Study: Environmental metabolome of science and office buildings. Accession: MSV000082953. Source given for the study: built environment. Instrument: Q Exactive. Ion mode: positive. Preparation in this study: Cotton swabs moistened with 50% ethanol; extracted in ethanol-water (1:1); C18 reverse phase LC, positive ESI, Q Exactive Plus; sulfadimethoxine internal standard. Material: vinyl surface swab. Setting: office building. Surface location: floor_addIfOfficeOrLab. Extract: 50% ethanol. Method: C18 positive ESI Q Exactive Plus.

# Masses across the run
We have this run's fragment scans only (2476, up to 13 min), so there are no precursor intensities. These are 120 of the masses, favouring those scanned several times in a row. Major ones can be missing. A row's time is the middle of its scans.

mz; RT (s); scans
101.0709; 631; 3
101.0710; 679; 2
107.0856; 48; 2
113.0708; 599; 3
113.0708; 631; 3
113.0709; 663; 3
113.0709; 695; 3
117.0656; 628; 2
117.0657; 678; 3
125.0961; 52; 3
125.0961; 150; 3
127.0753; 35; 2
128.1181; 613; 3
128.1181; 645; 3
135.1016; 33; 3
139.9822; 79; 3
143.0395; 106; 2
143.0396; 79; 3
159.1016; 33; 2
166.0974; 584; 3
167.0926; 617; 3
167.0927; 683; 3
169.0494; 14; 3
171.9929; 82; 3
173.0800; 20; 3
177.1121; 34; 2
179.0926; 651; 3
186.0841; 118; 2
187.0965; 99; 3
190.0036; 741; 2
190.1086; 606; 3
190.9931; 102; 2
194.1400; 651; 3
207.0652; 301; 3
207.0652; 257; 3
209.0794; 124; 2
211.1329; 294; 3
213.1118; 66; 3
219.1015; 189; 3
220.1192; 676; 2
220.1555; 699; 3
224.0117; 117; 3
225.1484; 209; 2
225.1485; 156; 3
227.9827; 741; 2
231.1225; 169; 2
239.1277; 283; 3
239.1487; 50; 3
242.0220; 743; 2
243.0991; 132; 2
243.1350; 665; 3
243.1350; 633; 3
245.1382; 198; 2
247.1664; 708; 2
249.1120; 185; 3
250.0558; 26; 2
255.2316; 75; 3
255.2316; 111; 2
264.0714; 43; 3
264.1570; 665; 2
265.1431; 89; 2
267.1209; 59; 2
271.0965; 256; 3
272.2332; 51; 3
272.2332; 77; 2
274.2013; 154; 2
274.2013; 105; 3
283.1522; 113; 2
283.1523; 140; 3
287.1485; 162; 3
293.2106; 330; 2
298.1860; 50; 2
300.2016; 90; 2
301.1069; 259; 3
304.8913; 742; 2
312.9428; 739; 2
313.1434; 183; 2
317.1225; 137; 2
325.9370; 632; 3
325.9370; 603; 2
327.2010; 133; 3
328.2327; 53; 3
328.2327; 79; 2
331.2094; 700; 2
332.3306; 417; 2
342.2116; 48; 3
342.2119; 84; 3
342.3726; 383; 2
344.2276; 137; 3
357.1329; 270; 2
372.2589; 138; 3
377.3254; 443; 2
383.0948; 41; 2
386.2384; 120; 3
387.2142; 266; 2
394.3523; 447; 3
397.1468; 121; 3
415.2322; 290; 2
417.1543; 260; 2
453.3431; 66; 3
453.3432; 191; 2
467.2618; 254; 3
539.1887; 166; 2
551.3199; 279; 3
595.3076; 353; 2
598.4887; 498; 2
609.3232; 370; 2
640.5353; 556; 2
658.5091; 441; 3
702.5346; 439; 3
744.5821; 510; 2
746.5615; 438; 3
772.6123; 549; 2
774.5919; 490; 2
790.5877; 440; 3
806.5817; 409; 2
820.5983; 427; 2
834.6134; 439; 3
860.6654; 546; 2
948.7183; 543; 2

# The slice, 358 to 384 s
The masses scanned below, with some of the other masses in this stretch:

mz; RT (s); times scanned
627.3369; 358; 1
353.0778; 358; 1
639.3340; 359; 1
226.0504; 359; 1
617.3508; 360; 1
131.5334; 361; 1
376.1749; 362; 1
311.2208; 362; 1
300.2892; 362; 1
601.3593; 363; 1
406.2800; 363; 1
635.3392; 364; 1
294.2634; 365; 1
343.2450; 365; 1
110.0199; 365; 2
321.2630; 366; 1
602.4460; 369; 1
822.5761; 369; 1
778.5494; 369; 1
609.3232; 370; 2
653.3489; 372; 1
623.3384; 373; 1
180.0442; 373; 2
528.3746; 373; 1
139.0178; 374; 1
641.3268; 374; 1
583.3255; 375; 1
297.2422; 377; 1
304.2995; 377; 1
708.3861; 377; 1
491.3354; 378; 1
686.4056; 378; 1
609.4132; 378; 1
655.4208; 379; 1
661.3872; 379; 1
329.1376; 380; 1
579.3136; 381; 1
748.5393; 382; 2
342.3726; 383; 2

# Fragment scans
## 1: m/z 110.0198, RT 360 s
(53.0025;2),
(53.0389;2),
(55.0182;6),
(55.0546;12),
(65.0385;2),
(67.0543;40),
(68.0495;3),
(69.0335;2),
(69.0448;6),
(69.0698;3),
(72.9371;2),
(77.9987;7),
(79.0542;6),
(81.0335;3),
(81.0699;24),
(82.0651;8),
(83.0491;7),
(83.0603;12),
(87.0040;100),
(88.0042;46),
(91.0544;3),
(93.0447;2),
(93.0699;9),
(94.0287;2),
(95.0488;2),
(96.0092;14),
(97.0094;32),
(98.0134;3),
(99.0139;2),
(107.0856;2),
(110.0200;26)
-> Low-mass fragments fit 55.0182 C3H3O+.

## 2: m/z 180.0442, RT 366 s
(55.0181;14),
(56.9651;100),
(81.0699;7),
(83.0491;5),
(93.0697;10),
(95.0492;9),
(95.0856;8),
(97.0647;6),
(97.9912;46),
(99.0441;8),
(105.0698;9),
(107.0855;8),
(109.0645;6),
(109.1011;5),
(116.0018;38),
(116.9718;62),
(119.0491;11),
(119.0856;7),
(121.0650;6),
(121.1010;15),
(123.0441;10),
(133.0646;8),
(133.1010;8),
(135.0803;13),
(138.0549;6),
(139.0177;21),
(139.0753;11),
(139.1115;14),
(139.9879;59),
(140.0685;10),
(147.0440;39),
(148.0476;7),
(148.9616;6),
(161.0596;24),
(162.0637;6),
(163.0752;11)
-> Low-mass fragments fit 105.0698 C8H9+, 55.0181 C3H3O+.

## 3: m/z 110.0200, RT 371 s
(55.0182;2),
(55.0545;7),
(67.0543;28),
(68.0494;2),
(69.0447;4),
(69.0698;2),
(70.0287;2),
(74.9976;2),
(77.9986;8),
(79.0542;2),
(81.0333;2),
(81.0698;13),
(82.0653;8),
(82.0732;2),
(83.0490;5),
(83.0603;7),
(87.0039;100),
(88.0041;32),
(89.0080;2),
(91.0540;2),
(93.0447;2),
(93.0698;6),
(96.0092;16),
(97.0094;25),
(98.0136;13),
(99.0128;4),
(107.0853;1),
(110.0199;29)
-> No confident match or formula.

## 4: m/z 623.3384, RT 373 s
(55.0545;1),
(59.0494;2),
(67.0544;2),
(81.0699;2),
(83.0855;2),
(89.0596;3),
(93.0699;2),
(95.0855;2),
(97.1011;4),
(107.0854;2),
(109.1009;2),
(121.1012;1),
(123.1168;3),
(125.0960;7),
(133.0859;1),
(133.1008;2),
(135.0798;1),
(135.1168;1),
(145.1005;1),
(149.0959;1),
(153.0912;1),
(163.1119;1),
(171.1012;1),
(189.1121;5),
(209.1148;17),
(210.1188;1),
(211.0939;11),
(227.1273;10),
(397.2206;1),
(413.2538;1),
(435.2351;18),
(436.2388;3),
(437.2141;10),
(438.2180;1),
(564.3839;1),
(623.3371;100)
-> Assigned product ions: 435.2351 C22H36NaO7+, 211.0939 C9H16NaO4+, 209.1148 C10H18NaO3+. Likely formula C31H52O11 ([M+Na]+, ion C31H52NaO11+).

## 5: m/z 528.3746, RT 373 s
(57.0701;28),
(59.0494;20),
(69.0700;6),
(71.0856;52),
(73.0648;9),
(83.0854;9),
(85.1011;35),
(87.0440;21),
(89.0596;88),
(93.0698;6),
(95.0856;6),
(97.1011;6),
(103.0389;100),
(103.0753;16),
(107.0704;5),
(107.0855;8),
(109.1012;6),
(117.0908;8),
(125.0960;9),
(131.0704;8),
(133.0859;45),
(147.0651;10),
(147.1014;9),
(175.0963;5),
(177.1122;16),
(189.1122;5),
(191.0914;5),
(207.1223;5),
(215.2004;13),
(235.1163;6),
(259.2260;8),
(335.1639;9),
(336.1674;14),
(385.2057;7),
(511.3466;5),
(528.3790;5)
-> Fragments: 103.0389 C4H7O3+, 89.0596 C4H9O2+, 71.0856 C5H11+. [M+NH4]+ of C25H50O10; best candidate, uncertain: CCCCCCCCCOCCOCCOCCOCCOCCOCCOCCOCC(=O)O. Class: Carboxylic acids and derivatives.
Structure candidates for C25H50O10 [M+NH4]+, most likely first:
CCCCCCCCCOCCOCCOCCOCCOCCOCCOCCOCC(=O)O: 68%
other: 32%

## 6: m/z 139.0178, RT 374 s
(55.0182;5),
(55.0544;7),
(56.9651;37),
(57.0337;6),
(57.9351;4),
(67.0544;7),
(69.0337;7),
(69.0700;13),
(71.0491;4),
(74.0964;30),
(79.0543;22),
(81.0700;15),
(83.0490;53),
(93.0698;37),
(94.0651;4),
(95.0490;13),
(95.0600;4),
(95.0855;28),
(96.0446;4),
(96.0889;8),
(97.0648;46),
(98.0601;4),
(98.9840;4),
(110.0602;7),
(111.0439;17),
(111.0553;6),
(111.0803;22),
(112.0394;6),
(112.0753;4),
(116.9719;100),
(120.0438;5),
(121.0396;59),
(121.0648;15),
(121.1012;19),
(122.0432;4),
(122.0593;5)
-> Low-mass fragments fit 57.0337 C3H5O+, 55.0544 C4H7+.

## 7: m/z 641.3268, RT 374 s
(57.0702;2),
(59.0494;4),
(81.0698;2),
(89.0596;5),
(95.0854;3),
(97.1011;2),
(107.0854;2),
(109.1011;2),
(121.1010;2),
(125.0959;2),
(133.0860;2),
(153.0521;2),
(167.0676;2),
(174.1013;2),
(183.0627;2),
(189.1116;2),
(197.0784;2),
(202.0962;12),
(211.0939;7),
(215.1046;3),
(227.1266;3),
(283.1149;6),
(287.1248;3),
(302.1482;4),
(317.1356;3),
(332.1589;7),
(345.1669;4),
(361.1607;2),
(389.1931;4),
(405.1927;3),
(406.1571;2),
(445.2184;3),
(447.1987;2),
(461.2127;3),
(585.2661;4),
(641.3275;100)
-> Low-mass fragments fit 125.0959 C8H13O+, 107.0854 C8H11+, 95.0854 C7H11+, 89.0596 C4H9O2+, 59.0494 C3H7O+. Often a marker: 89.0596 (polyethylene glycol unit); isomers are possible.

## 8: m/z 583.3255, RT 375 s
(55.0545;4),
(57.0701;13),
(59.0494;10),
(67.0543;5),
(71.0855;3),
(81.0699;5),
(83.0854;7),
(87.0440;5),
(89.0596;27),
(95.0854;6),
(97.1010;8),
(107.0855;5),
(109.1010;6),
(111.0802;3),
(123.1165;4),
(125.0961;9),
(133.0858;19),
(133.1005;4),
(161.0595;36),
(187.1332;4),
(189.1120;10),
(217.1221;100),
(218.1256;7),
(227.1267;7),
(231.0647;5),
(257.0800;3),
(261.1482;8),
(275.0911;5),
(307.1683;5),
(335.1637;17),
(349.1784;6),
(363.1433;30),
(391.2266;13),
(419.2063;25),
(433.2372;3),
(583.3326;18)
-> Fragments: 419.2063 C23H31O7+, 391.2266 C26H31O3+, 363.1433 C19H23O7+, 335.1637 C22H23O3+, 217.1221 C14H17O2+, 161.0595 C10H9O2+. Tentative composition C34H47O8+.

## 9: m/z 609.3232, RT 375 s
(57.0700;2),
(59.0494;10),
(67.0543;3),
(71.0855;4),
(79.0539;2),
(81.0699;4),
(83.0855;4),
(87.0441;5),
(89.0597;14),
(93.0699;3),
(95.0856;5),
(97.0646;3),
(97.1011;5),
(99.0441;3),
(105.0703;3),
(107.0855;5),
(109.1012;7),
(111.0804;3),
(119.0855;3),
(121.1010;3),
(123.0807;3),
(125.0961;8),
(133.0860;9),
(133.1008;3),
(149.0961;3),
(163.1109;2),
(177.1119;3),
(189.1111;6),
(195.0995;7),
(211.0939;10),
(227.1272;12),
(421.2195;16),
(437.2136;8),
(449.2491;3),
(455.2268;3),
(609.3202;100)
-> Tentative formulas, best first: C30H50NaO11+ 0.18. Low-mass fragments fit 133.0860 C6H13O3+, 125.0961 C8H13O+, 109.1012 C8H13+, 89.0597 C4H9O2+, 59.0494 C3H7O+. Often a marker: 133.0860 (polyethylene glycol unit), 89.0597 (polyethylene glycol unit); isomers are possible.

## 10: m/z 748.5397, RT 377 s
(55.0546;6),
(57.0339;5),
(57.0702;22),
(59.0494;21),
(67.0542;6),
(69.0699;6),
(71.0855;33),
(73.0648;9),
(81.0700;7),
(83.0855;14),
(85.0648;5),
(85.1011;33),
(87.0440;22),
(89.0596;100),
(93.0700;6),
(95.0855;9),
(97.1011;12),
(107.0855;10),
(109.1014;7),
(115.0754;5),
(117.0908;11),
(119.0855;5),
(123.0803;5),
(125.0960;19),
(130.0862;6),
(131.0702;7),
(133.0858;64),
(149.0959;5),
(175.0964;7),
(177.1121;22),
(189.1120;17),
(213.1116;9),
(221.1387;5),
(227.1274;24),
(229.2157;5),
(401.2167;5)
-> Fragment formulas: 133.0858 C6H13O3+, 89.0596 C4H9O2+, 85.1011 C6H13+, 71.0855 C5H11+. Tentatively CCCCCCCCCCOCCOCCOCCOCCOCCOCCOCCOCCOCCOCCOCCOCCOCCO or a related isomer (C36H74O14, [M+NH4]+).
Structure candidates for C36H74O14 [M+NH4]+, most likely first:
CCCCCCCCCCOCCOCCOCCOCCOCCOCCOCCOCCOCCOCCOCCOCCOCCO: 38%
other: 62%

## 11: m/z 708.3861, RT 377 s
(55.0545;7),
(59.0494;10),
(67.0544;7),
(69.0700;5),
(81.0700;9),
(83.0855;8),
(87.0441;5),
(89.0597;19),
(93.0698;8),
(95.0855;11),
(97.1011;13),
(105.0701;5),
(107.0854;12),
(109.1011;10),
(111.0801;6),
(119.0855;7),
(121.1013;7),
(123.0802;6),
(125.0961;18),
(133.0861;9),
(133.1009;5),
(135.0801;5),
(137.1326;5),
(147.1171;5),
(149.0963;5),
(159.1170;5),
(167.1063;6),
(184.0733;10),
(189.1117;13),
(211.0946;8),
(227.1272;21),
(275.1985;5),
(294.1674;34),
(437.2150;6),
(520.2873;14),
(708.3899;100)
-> Low-mass fragments fit 125.0961 C8H13O+, 107.0854 C8H11+, 97.1011 C7H13+, 95.0855 C7H11+, 89.0597 C4H9O2+. Often a marker: 89.0597 (polyethylene glycol unit); isomers are possible.

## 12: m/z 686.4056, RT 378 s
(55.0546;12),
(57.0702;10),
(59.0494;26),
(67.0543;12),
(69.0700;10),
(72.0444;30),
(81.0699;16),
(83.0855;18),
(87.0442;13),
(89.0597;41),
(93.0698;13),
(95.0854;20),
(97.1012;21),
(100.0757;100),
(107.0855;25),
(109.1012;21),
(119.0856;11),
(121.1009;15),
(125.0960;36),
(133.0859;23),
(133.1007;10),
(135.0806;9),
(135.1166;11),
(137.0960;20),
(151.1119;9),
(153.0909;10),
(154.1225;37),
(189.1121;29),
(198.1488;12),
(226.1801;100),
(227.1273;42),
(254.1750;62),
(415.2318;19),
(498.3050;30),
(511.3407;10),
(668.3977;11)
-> Low-mass fragments fit 154.1225 C9H16NO+, 125.0960 C8H13O+, 100.0757 C5H10NO+, 89.0597 C4H9O2+, 72.0444 C3H6NO+. Often a marker: 89.0597 (polyethylene glycol unit); isomers are possible.

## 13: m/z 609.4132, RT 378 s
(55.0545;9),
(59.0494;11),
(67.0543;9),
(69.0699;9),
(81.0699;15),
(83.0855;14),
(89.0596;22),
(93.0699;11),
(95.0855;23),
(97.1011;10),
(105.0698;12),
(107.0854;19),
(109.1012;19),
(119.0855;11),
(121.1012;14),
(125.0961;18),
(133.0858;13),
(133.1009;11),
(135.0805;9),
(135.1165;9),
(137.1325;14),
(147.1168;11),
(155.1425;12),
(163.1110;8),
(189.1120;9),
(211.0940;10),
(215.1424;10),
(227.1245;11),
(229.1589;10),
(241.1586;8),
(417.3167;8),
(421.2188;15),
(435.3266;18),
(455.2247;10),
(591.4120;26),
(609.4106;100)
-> Low-mass fragments fit 125.0961 C8H13O+, 109.1012 C8H13+, 107.0854 C8H11+, 95.0855 C7H11+, 89.0596 C4H9O2+. Often a marker: 89.0596 (polyethylene glycol unit); isomers are possible.

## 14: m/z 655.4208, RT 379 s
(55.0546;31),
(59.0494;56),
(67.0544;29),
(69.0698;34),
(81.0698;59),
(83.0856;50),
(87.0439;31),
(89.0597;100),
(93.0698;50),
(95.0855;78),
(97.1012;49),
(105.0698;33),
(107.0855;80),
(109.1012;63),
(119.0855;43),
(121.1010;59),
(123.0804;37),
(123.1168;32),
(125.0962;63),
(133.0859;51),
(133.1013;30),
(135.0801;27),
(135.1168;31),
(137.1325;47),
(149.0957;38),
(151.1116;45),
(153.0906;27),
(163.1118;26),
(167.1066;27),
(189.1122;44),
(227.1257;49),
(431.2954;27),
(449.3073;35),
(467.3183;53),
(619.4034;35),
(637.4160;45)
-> Peaks explained: 107.0855 C8H11+, 95.0855 C7H11+. Tentative composition C39H59O8+.

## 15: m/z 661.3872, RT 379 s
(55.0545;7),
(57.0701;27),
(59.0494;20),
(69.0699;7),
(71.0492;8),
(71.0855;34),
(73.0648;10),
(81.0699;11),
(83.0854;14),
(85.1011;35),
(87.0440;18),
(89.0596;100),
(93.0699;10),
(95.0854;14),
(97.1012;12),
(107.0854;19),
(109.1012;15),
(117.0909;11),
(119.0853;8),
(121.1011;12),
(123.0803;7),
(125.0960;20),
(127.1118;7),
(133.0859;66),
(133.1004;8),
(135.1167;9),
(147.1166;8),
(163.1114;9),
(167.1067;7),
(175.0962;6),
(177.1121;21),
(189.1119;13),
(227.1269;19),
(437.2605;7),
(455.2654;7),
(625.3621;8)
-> Low-mass fragments fit 133.0859 C6H13O3+, 89.0596 C4H9O2+, 85.1011 C6H13+, 71.0855 C5H11+, 57.0701 C4H9+. Often a marker: 133.0859 (polyethylene glycol unit), 89.0596 (polyethylene glycol unit); isomers are possible.

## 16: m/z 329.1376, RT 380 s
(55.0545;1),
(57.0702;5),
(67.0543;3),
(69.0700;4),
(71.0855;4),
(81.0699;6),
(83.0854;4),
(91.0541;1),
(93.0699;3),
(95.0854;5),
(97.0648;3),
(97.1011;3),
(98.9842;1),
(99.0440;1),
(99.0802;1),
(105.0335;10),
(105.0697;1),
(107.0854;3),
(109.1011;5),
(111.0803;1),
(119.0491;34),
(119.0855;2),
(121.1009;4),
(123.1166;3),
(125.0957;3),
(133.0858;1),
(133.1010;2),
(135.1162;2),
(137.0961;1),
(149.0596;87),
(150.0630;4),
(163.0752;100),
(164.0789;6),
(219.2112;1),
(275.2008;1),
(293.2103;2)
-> Assigned ions: 163.0752 C10H11O2+, 149.0596 C9H9O2+. [M+H]+ of C19H20O5; best candidate, uncertain: 2-(2-benzoyloxyethoxy)ethyl 4-methylbenzoate, Cc1ccc(C(=O)OCCOCCOC(=O)c2ccccc2)cc1.
Structure candidates for C19H20O5 [M+H]+, most likely first:
2-(2-benzoyloxyethoxy)ethyl 4-methylbenzoate, Cc1ccc(C(=O)OCCOCCOC(=O)c2ccccc2)cc1: 59%
other: 41%

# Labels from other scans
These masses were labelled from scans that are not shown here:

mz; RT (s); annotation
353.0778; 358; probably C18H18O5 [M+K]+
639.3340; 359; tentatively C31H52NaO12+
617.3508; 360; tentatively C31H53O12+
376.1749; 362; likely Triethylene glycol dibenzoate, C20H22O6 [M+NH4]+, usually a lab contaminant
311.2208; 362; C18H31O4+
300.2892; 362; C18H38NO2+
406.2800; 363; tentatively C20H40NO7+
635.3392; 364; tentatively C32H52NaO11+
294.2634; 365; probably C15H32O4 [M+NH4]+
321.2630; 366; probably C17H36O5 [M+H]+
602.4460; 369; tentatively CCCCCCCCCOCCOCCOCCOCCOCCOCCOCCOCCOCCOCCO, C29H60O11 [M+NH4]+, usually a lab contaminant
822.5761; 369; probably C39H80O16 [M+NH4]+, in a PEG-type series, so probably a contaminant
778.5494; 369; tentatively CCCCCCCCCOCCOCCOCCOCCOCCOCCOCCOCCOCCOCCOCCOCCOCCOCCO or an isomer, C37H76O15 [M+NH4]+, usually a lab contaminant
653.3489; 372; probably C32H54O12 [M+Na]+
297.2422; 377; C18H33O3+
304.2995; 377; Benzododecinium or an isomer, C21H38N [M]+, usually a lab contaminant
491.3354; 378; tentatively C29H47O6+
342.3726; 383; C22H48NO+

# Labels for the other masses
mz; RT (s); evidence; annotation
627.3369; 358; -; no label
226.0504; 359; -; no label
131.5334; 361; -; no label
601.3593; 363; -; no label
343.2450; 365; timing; probably [M+Na]+ of the molecule that gives 321.2630 (C17H36O5)
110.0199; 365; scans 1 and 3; no label
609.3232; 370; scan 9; no label
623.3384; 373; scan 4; probably C31H52O11 [M+Na]+
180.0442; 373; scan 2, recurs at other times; no label (perhaps background, or a peak's tail)
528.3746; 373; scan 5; tentatively CCCCCCCCCOCCOCCOCCOCCOCCOCCOCCOCC(=O)O, C25H50O10 [M+NH4]+, usually a lab contaminant
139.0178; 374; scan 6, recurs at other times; no label (perhaps background, or a peak's tail)
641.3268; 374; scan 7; no label
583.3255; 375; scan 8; tentatively C34H47O8+
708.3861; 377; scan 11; no label
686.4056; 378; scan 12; no label
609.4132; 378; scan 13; no label
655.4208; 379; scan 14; tentatively C39H59O8+
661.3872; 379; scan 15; no label
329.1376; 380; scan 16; tentatively 2-(2-benzoyloxyethoxy)ethyl 4-methylbenzoate, C19H20O5 [M+H]+, usually a lab contaminant
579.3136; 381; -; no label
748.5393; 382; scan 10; tentatively CCCCCCCCCCOCCOCCOCCOCCOCCOCCOCCOCCOCCOCCOCCOCCOCCO or an isomer, C36H74O14 [M+NH4]+, usually a lab contaminant

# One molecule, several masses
- At 366 s, 2 masses probably come from one molecule, C17H36O5: 321.2630 [M+H]+ and 343.2450 [M+Na]+.